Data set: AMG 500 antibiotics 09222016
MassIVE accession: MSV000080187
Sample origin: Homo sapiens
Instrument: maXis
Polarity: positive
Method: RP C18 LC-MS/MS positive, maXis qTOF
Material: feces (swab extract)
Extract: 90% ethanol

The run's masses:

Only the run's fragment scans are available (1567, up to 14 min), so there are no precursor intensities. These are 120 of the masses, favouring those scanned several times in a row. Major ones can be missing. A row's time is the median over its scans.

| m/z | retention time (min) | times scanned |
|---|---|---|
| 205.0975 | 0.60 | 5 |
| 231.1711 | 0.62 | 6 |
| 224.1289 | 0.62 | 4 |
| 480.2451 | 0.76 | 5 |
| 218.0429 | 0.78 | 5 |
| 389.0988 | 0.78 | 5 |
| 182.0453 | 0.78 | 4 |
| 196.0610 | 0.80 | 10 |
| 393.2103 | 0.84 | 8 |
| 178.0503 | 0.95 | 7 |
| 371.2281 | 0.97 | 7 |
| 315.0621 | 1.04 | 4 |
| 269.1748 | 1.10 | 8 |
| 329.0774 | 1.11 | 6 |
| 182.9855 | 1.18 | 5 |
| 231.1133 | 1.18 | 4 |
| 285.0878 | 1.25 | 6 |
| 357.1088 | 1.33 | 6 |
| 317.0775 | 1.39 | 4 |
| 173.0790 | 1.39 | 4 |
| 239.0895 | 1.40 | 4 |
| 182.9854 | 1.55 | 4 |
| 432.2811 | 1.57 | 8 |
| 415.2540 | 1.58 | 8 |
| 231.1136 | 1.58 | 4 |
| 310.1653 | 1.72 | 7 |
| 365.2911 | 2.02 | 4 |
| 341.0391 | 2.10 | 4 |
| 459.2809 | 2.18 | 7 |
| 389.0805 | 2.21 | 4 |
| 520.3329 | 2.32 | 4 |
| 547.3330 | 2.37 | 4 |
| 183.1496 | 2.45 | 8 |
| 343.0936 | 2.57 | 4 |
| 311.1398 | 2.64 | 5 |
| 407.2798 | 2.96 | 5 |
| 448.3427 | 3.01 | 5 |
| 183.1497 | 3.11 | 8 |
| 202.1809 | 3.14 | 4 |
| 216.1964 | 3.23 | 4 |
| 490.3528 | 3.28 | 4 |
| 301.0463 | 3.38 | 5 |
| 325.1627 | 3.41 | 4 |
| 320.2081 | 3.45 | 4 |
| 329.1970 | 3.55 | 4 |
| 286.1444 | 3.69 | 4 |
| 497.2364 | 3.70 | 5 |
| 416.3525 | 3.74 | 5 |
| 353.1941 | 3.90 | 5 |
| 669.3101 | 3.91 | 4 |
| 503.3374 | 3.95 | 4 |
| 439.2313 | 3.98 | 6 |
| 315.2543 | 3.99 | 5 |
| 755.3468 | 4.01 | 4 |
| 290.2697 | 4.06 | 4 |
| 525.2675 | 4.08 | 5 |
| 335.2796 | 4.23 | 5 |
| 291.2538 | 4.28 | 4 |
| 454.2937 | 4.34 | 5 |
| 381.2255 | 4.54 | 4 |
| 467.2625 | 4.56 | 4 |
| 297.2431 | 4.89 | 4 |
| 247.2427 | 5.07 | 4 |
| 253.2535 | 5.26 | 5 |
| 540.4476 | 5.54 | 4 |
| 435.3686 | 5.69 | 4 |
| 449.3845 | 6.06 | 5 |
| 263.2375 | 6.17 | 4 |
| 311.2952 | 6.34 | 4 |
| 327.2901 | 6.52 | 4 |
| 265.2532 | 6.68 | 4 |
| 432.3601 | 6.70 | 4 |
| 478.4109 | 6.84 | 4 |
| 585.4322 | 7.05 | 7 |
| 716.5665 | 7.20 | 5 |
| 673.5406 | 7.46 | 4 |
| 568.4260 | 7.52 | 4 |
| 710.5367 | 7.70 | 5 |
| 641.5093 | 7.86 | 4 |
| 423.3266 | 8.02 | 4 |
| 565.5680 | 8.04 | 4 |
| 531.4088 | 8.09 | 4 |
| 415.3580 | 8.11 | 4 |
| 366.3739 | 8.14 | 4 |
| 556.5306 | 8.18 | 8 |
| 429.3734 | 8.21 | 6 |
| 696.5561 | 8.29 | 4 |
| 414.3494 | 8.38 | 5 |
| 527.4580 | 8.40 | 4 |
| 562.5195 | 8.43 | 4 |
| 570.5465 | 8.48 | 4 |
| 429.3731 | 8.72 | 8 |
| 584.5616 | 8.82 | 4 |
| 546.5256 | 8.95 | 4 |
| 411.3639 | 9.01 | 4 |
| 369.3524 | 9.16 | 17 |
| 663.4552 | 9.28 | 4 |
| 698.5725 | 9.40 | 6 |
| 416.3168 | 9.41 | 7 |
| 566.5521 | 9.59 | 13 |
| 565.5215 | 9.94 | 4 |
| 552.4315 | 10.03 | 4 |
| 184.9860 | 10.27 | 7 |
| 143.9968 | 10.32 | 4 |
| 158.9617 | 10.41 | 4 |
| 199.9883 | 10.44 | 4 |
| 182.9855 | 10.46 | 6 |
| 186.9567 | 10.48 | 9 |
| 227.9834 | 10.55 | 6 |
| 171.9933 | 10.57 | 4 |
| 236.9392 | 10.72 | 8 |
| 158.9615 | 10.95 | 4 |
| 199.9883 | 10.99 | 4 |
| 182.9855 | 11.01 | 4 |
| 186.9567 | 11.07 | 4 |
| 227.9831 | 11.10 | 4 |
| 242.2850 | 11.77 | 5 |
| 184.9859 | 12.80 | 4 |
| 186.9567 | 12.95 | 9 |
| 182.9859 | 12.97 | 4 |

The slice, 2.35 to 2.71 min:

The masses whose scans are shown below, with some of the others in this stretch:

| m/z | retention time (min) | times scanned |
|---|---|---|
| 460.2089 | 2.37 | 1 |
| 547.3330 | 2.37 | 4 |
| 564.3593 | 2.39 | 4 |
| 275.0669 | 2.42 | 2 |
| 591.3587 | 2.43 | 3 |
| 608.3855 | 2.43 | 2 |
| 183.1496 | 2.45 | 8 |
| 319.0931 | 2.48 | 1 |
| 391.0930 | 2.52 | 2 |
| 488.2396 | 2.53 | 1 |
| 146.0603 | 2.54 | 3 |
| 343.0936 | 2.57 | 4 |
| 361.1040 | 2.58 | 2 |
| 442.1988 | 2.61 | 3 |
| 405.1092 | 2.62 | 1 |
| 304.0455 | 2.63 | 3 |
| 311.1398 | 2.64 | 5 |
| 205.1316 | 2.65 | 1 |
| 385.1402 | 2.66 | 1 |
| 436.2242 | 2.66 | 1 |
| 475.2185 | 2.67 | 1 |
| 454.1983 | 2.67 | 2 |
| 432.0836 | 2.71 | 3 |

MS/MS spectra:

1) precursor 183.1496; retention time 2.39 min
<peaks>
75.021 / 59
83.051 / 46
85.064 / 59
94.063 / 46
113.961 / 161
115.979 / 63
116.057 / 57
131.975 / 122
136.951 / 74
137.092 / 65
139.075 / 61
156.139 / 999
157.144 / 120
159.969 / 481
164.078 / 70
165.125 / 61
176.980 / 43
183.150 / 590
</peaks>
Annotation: Likely formula C10H18N2O ([M+H]+, ion C10H19N2O+).
Fragment ions: m/z 156.139 C9H18NO+ loss of HCN; m/z 183.150 C10H19N2O+ (precursor)

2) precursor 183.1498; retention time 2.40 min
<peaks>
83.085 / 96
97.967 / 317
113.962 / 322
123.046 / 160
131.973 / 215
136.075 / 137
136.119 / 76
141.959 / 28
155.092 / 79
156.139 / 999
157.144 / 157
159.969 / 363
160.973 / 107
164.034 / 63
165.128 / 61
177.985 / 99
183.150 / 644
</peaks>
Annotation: Likely formula C10H18N2O ([M+H]+, ion C10H19N2O+). Much of the strong signal is not assigned to this ion.

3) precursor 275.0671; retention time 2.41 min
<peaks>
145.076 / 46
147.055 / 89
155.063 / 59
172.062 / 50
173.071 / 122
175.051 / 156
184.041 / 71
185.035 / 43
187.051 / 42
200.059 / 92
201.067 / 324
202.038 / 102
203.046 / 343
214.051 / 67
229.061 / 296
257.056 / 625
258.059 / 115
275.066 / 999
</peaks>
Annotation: Likely formula C13H10N2O5 ([M+H]+, ion C13H11N2O5+).
Fragment ions: m/z 145.076 C9H9N2+; m/z 147.055 C8H7N2O+; m/z 173.071 C10H9N2O+; m/z 175.051 C9H7N2O2+; m/z 187.051 C10H7N2O2+ loss of C3H4O3; m/z 200.059 C11H8N2O2+•; m/z 202.038 C10H6N2O3+•; m/z 203.046 C10H7N2O3+ loss of C3H4O2; m/z 214.051 C12H8NO3+ loss of CH3NO2; m/z 229.061 C12H9N2O3+ loss of CH2O2; m/z 257.056 C13H9N2O4+ loss of H2O; m/z 275.066 C13H11N2O5+ (precursor)

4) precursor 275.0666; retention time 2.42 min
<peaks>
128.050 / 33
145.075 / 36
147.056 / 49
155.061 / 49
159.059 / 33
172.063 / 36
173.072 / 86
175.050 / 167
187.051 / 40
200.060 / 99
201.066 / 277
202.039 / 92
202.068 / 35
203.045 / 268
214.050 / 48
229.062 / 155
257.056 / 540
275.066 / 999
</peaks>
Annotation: Likely formula C13H10N2O5 ([M+H]+, ion C13H11N2O5+).
Fragment ions: m/z 128.050 C9H6N+; m/z 145.075 C9H9N2+; m/z 147.056 C8H7N2O+; m/z 175.050 C9H7N2O2+; m/z 187.051 C10H7N2O2+ loss of C3H4O3; m/z 201.066 C11H9N2O2+ loss of C2H2O3; m/z 203.045 C10H7N2O3+ loss of C3H4O2; m/z 214.050 C12H8NO3+ loss of CH3NO2; m/z 257.056 C13H9N2O4+ loss of H2O; m/z 275.066 C13H11N2O5+ (precursor)

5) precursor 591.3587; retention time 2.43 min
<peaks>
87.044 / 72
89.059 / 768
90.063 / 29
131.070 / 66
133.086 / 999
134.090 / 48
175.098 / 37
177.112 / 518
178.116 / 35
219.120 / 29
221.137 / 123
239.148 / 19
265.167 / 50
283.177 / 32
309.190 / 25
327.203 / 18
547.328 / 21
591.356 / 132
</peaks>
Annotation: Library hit: HO-PEG13-OH; C26H54O14; [M+H]+; OCCOCCOCCOCCOCCOCCOCCOCCOCCOCCOCCOCCOCCO.
Fragment ions: m/z 87.044 C4H7O2+; m/z 89.059 C4H9O2+ (piece *CCOCCO); m/z 131.070 C6H11O3+; m/z 133.086 C6H13O3+ (piece *CCOCCOCCO); m/z 177.112 C8H17O4+ (piece *CCOCCOCCOCCO); m/z 221.137 C10H21O5+ (piece *CCOCCOCCOCCOCCO); m/z 591.356 C26H55O14+ (precursor)

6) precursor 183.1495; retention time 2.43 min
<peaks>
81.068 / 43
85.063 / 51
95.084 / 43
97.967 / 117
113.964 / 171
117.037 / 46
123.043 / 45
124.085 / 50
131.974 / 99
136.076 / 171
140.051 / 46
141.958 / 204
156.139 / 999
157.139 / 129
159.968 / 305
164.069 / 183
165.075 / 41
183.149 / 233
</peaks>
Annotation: Ion formula C10H19N2O+; adduct and structure open. This scan alone may not settle the call. Much of the strong signal is not assigned to this ion.

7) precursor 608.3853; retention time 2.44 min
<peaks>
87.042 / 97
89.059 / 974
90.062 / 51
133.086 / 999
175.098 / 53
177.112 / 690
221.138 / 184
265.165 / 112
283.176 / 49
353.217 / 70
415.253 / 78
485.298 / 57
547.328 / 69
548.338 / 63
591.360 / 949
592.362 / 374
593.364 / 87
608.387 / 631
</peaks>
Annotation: Appears at about the same time as scan 5, and the two masses fit one molecule, C26H54O14, as [M+H]+ there and [M+NH4]+ here. [M+NH4]+ of C26H54O14, probably HO-PEG13-OH, OCCOCCOCCOCCOCCOCCOCCOCCOCCOCCOCCOCCOCCO. Likely class: Organooxygen compounds.
Candidates for C26H54O14 [M+NH4]+, with the chance of each: HO-PEG13-OH, OCCOCCOCCOCCOCCOCCOCCOCCOCCOCCOCCOCCOCCO: 0.85; not listed: 0.15
Fragment ions: m/z 89.059 C4H9O2+ (piece *CCOCCO); m/z 133.086 C6H13O3+ (piece *CCOCCOCCO); m/z 177.112 C8H17O4+ (piece *CCOCCOCCOCCO); m/z 221.138 C10H21O5+ (piece *CCOCCOCCOCCOCCO); m/z 265.165 C12H25O6+ (piece *CCOCCOCCOCCOCCOCCO); m/z 283.176 C12H27O7+ (piece *OCCOCCOCCOCCOCCOCCO); m/z 415.253 C18H39O10+ (piece *OCCOCCOCCOCCOCCOCCOCCOCCOCCO); m/z 591.360 C26H55O14+ loss of NH3; m/z 608.387 C26H58NO14+ (precursor)

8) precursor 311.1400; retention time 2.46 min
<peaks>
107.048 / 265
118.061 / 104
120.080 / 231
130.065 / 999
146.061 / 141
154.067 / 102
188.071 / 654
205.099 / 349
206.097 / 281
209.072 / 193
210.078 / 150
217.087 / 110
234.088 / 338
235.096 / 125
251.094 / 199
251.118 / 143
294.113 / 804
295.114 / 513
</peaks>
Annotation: [M+H]+ of C18H18N2O3; a weak lead is O=C(O)C(Cc1c[nH]c2ccccc12)NCc1ccc(O)cc1 or something close to it.
Candidates for C18H18N2O3 [M+H]+, with the chance of each: O=C(O)C(Cc1c[nH]c2ccccc12)NCc1ccc(O)cc1: 0.30; not listed: 0.70
Fragment ions: m/z 120.080 C8H10N+; m/z 130.065 C9H8N+; m/z 146.061 C9H8NO+; m/z 188.071 C11H10NO2+; m/z 206.097 C15H12N+; m/z 210.078 C13H10N2O+•; m/z 217.087 C13H13O3+ loss of C5H6N2; m/z 251.094 C16H13NO2+•; m/z 251.118 C16H15N2O+ loss of C2H4O2; m/z 294.113 C18H16NO3+ loss of NH3

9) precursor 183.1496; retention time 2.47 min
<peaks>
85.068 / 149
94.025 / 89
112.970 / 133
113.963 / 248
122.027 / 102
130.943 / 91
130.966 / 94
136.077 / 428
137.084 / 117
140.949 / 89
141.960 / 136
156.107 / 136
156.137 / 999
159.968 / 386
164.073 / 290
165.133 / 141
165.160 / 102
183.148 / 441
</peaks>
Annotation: Tentative composition C10H19N2O+. Much of the strong signal is not assigned to this ion.

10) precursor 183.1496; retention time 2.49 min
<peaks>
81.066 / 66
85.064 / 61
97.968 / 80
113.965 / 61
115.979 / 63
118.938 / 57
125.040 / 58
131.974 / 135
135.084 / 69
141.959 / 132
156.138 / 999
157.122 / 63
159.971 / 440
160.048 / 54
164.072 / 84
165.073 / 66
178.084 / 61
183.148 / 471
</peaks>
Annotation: Likely formula C10H18N2O ([M+H]+, ion C10H19N2O+).
Fragment ions: m/z 85.064 C5H9O+ loss of C5H10N2; m/z 156.138 C9H18NO+ loss of HCN; m/z 183.148 C10H19N2O+ (precursor)

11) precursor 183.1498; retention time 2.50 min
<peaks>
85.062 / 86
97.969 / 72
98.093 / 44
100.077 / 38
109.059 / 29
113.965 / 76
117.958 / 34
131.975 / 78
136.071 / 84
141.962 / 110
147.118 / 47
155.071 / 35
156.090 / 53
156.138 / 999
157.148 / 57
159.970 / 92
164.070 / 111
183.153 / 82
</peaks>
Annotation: Likely formula C10H18N2O ([M+H]+, ion C10H19N2O+). This scan alone may not settle the call.
Fragment ions: m/z 156.138 C9H18NO+ loss of HCN

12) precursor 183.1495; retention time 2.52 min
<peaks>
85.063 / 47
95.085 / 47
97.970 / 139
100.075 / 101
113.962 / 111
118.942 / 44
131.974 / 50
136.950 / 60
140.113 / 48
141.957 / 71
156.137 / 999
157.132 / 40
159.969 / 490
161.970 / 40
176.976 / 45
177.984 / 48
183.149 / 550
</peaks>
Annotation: Likely formula C10H18N2O ([M+H]+, ion C10H19N2O+).
Fragment ions: m/z 95.085 C7H11+ loss of C3H8N2O; m/z 100.075 C5H10NO+ loss of C5H9N; m/z 156.137 C9H18NO+ loss of HCN; m/z 183.149 C10H19N2O+ (precursor)

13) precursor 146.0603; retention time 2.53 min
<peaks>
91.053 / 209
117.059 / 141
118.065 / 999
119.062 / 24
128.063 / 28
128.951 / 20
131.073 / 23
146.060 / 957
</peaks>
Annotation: Ion formula C9H8NO+; adduct and structure open. This scan alone may not settle the call.
Fragment ions: m/z 118.065 C8H8N+ loss of CO; m/z 146.060 C9H8NO+ (precursor)

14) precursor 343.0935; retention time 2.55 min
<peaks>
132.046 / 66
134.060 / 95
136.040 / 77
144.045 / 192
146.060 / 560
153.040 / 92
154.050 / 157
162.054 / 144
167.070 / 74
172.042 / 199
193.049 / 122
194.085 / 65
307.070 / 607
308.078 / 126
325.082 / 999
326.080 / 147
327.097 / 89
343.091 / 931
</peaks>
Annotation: Likely formula C17H14N2O6 ([M+H]+, ion C17H15N2O6+).
Fragment ions: m/z 134.060 C8H8NO+; m/z 136.040 C7H6NO2+; m/z 146.060 C9H8NO+; m/z 154.050 C7H8NO3+; m/z 162.054 C9H8NO2+; m/z 167.070 C9H11O3+; m/z 193.049 C10H9O4+; m/z 307.070 C17H11N2O4+ loss of 2 H2O; m/z 308.078 C17H12N2O4+•; m/z 325.082 C17H13N2O5+ loss of H2O; m/z 343.091 C17H15N2O6+ (precursor)

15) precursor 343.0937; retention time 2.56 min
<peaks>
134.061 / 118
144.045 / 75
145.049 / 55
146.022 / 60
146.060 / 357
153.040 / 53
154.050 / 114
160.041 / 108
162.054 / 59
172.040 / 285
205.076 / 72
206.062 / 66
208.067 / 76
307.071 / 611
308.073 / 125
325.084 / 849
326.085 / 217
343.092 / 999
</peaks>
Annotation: Likely formula C17H14N2O6 ([M+H]+, ion C17H15N2O6+).
Fragment ions: m/z 144.045 C9H6NO+; m/z 145.049 C6H9O4+; m/z 146.060 C9H8NO+; m/z 154.050 C7H8NO3+; m/z 162.054 C9H8NO2+; m/z 205.076 C14H9N2+; m/z 307.071 C17H11N2O4+ loss of 2 H2O; m/z 325.084 C17H13N2O5+ loss of H2O; m/z 343.092 C17H15N2O6+ (precursor)

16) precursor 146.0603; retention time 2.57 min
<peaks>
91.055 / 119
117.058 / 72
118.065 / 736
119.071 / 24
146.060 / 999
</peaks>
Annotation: Ion formula C9H8NO+; adduct and structure open.
Fragment ions: m/z 91.055 C7H7+ loss of C2HNO; m/z 118.065 C8H8N+ loss of CO; m/z 146.060 C9H8NO+ (precursor)

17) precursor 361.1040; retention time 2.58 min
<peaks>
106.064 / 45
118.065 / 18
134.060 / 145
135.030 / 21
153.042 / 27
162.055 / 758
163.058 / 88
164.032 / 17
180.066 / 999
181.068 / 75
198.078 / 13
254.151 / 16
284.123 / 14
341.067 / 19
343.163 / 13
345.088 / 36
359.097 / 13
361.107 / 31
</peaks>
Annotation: Likely formula C17H16N2O7 ([M+H]+, ion C17H17N2O7+).
Fragment ions: m/z 106.064 C7H8N+; m/z 134.060 C8H8NO+; m/z 162.055 C9H8NO2+; m/z 180.066 C9H10NO3+; m/z 361.107 C17H17N2O7+ (precursor)

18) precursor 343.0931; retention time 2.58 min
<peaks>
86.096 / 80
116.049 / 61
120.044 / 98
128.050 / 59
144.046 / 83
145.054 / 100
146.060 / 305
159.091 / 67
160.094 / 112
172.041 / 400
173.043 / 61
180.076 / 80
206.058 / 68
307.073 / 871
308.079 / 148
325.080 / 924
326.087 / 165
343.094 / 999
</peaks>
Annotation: Likely formula C17H14N2O6 ([M+H]+, ion C17H15N2O6+).
Fragment ions: m/z 116.049 C8H6N+; m/z 120.044 C7H6NO+; m/z 128.050 C9H6N+; m/z 146.060 C9H8NO+; m/z 159.091 C10H11N2+; m/z 307.073 C17H11N2O4+ loss of 2 H2O; m/z 308.079 C17H12N2O4+•; m/z 325.080 C17H13N2O5+ loss of H2O; m/z 343.094 C17H15N2O6+ (precursor)

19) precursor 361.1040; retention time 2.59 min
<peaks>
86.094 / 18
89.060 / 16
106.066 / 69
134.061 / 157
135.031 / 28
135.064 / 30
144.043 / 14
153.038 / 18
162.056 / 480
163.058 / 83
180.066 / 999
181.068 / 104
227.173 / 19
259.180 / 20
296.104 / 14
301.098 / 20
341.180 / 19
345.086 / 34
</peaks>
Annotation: Likely formula C17H16N2O7 ([M+H]+, ion C17H17N2O7+).
Fragment ions: m/z 106.066 C7H8N+; m/z 162.056 C9H8NO2+; m/z 180.066 C9H10NO3+

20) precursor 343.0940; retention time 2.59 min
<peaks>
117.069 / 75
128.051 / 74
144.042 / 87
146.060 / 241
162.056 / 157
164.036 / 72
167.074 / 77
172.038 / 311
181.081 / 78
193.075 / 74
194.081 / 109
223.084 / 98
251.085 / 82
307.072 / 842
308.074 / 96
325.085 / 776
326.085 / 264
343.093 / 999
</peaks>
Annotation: Likely formula C17H14N2O6 ([M+H]+, ion C17H15N2O6+).

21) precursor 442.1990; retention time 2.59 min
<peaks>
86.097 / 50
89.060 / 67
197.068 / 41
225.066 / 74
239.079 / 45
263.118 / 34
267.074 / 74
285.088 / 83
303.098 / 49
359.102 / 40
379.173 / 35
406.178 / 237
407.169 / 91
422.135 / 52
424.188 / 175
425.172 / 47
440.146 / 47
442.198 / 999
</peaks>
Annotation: Likely formula C23H27N3O6 ([M+H]+, ion C23H28N3O6+). This scan alone may not settle the call.
Fragment ions: m/z 86.097 C5H12N+; m/z 197.068 C9H11NO4+•; m/z 225.066 C13H9N2O2+; m/z 239.079 C11H13NO5+•; m/z 263.118 C17H15N2O+; m/z 267.074 C12H13NO6+•; m/z 285.088 C15H13N2O4+; m/z 303.098 C15H15N2O5+; m/z 379.173 C18H25N3O6+•; m/z 406.178 C23H24N3O4+ loss of 2 H2O; m/z 424.188 C23H26N3O5+ loss of H2O; m/z 425.172 C23H25N2O6+ loss of NH3; m/z 442.198 C23H28N3O6+ (precursor)

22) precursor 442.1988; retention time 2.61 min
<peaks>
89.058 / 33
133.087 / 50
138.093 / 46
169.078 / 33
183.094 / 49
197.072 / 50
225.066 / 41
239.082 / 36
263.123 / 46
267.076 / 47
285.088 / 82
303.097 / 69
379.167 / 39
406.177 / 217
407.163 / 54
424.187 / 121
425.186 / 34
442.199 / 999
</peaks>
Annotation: Tentative composition C23H28N3O6+.
Fragment ions: m/z 225.066 C13H9N2O2+; m/z 239.082 C14H11N2O2+; m/z 263.123 C10H19N2O6+; m/z 267.076 C15H11N2O3+; m/z 285.088 C15H13N2O4+; m/z 303.097 C15H15N2O5+; m/z 379.167 C22H23N2O4+ loss of CH5NO2; m/z 406.177 C23H24N3O4+ loss of 2 H2O; m/z 424.187 C23H26N3O5+ loss of H2O; m/z 442.199 C23H28N3O6+ (precursor)

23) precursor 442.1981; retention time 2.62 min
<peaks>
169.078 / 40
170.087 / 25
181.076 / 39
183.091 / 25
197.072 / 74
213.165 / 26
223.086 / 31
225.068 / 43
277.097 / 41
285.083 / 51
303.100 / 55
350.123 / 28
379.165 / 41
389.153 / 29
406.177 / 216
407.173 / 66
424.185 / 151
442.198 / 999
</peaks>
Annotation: Likely formula C23H27N3O6 ([M+H]+, ion C23H28N3O6+).
Fragment ions: m/z 181.076 C12H9N2+; m/z 183.091 C12H11N2+; m/z 213.165 C16H21+; m/z 223.086 C14H11N2O+; m/z 277.097 C17H13N2O2+; m/z 303.100 C20H15O3+; m/z 379.165 C22H23N2O4+ loss of CH5NO2; m/z 406.177 C23H24N3O4+ loss of 2 H2O; m/z 424.185 C23H26N3O5+ loss of H2O; m/z 442.198 C23H28N3O6+ (precursor)

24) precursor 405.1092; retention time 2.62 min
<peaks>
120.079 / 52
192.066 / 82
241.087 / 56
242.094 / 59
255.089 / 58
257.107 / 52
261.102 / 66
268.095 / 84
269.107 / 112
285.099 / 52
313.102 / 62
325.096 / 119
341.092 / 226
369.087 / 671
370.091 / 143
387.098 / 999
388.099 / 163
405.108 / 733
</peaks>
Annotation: Likely formula C22H16N2O6 ([M+H]+, ion C22H17N2O6+).
Fragment ions: m/z 192.066 C10H10NO3+; m/z 241.087 C15H13O3+; m/z 257.107 C18H13N2+; m/z 261.102 C17H13N2O+; m/z 269.107 C19H13N2+; m/z 325.096 C21H13N2O2+ loss of CH4O4; m/z 341.092 C21H13N2O3+ loss of CH2O2 + H2O; m/z 369.087 C22H13N2O4+ loss of 2 H2O; m/z 387.098 C22H15N2O5+ loss of H2O; m/z 405.108 C22H17N2O6+ (precursor)

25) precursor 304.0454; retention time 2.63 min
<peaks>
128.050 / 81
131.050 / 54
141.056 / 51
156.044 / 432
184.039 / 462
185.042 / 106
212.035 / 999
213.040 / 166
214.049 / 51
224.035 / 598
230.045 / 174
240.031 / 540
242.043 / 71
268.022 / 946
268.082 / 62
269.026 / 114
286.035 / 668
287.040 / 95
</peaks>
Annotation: Likely formula C14H9NO7 ([M+H]+, ion C14H10NO7+).
Fragment ions: m/z 128.050 C9H6N+; m/z 131.050 C9H7O+; m/z 156.044 C10H6NO+; m/z 184.039 C11H6NO2+; m/z 214.049 C12H8NO3+ loss of C2H2O4; m/z 230.045 C12H8NO4+ loss of C2H2O3; m/z 242.043 C13H8NO4+ loss of CH2O3; m/z 286.035 C14H8NO6+ loss of H2O

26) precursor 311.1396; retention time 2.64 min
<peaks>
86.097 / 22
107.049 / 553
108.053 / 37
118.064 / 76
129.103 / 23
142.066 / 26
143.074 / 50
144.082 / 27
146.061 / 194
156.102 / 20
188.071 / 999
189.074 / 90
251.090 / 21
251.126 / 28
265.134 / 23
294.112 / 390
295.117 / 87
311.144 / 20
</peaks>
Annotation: Likely formula C18H18N2O3 ([M+H]+, ion C18H19N2O3+).
Candidates for C18H18N2O3 [M+H]+, with the chance of each: O=C(O)C(Cc1c[nH]c2ccccc12)NCc1ccc(O)cc1: 0.14; not listed: 0.86
Fragment ions: m/z 107.049 C7H7O+; m/z 146.061 C9H8NO+; m/z 188.071 C11H10NO2+; m/z 294.112 C18H16NO3+ loss of NH3

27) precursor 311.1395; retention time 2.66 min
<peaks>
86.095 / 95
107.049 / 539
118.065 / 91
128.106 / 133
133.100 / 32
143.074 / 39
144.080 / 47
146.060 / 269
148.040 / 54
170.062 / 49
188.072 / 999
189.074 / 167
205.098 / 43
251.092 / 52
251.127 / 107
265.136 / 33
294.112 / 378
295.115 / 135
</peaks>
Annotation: Ion formula C18H19N2O3+; adduct and structure open. This scan alone may not settle the call.

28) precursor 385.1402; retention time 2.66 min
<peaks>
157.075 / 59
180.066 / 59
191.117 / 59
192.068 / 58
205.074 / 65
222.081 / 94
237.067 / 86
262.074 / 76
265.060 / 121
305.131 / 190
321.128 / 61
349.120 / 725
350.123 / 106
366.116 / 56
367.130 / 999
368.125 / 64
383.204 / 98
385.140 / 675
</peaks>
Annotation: Neutral losses: H2O to 367.130, 2 H2O to 349.120. Fragments with one fitting formula: 157.075 C10H9N2+. No confident formula. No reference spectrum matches.

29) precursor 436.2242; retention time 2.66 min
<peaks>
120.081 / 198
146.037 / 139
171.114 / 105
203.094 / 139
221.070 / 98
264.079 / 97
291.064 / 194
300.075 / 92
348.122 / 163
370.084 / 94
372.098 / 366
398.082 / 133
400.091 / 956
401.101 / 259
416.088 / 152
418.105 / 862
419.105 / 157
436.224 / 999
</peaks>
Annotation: Fragments with one fitting formula: 120.081 C8H10N+. Possible markers: 120.081 (phenylalanine immonium). No confident formula. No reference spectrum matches.

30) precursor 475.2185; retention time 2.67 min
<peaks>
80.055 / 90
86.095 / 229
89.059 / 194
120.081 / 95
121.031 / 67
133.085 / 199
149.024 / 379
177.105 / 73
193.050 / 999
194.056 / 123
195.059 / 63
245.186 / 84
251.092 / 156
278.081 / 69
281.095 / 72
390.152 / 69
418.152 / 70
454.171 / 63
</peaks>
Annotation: Fragments with one fitting formula: 120.081 C8H10N+, 89.059 C4H9O2+. Possible markers: 89.059 (polyethylene glycol unit). No confident formula. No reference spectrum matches.

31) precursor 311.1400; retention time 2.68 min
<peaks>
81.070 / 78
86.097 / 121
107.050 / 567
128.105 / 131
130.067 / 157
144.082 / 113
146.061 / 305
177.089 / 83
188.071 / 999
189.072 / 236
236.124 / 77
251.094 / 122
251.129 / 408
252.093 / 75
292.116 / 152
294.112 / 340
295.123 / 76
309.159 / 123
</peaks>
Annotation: Tentatively O=C(O)C(Cc1c[nH]c2ccccc12)NCc1ccc(O)cc1 (C18H18N2O3, [M+H]+).
Candidates for C18H18N2O3 [M+H]+, with the chance of each: O=C(O)C(Cc1c[nH]c2ccccc12)NCc1ccc(O)cc1: 0.65; O=C(O)C(Cc1c[nH]c2ccccc12)NCc1ccccc1O: 0.17; not listed: 0.18
Fragment ions: m/z 81.070 C6H9+; m/z 86.097 C5H12N+; m/z 107.050 C7H7O+; m/z 144.082 C10H10N+; m/z 146.061 C9H8NO+; m/z 188.071 C11H10NO2+; m/z 251.094 C16H13NO2+•; m/z 294.112 C18H16NO3+ loss of NH3

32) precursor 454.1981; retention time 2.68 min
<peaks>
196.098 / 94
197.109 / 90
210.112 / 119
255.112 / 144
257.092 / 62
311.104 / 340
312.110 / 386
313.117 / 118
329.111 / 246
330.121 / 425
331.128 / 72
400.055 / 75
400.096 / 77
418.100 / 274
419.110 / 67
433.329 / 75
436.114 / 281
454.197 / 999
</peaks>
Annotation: Formula candidates: C24H28N3O6+, score 0.15. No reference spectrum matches.

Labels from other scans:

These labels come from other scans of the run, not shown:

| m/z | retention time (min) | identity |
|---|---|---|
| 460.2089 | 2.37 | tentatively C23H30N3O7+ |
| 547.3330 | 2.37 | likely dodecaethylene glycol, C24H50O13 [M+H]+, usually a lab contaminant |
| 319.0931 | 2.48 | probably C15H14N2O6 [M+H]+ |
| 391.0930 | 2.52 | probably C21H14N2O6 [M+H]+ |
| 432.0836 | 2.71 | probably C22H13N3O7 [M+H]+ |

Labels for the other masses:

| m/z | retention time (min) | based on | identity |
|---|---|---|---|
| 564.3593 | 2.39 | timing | probably [M+NH4]+ of the molecule that gives 547.3330 (likely dodecaethylene glycol), usually a lab contaminant |
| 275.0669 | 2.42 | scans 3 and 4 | probably C13H10N2O5 [M+H]+ |
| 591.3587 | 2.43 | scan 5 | putatively HO-PEG13-OH, C26H54O14 [M+H]+, usually a lab contaminant |
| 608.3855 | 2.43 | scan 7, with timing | probably [M+NH4]+ of the molecule that gives 591.3587 (putatively HO-PEG13-OH), usually a lab contaminant |
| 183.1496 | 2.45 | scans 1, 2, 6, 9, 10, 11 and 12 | probably C10H18N2O [M+H]+ |
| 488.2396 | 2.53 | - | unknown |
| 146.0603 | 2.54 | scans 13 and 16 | probably C9H8NO+ |
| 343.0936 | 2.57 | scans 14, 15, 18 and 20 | probably C17H14N2O6 [M+H]+ |
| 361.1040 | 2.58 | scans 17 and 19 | probably C17H16N2O7 [M+H]+ |
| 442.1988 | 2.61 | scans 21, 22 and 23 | probably C23H27N3O6 [M+H]+ |
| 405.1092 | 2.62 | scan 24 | probably C22H16N2O6 [M+H]+ |
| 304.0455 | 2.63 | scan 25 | probably C14H9NO7 [M+H]+ |
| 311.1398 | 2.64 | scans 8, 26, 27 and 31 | tentatively O=C(O)C(Cc1c[nH]c2ccccc12)NCc1ccc(O)cc1 or an isomer, C18H18N2O3 [M+H]+ |
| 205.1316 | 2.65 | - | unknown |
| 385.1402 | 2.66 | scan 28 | unknown |
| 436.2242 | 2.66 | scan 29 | unknown |
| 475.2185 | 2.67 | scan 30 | unknown |
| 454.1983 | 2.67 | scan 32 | unknown |

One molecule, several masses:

- At 2.37 min, 2 masses probably come from one molecule, likely dodecaethylene glycol (C24H50O13), usually a lab contaminant: 547.3330 [M+H]+ and 564.3593 [M+NH4]+.
- At 2.43 min, 2 masses probably come from one molecule, putatively HO-PEG13-OH (C26H54O14), usually a lab contaminant: 591.3587 [M+H]+ and 608.3855 [M+NH4]+.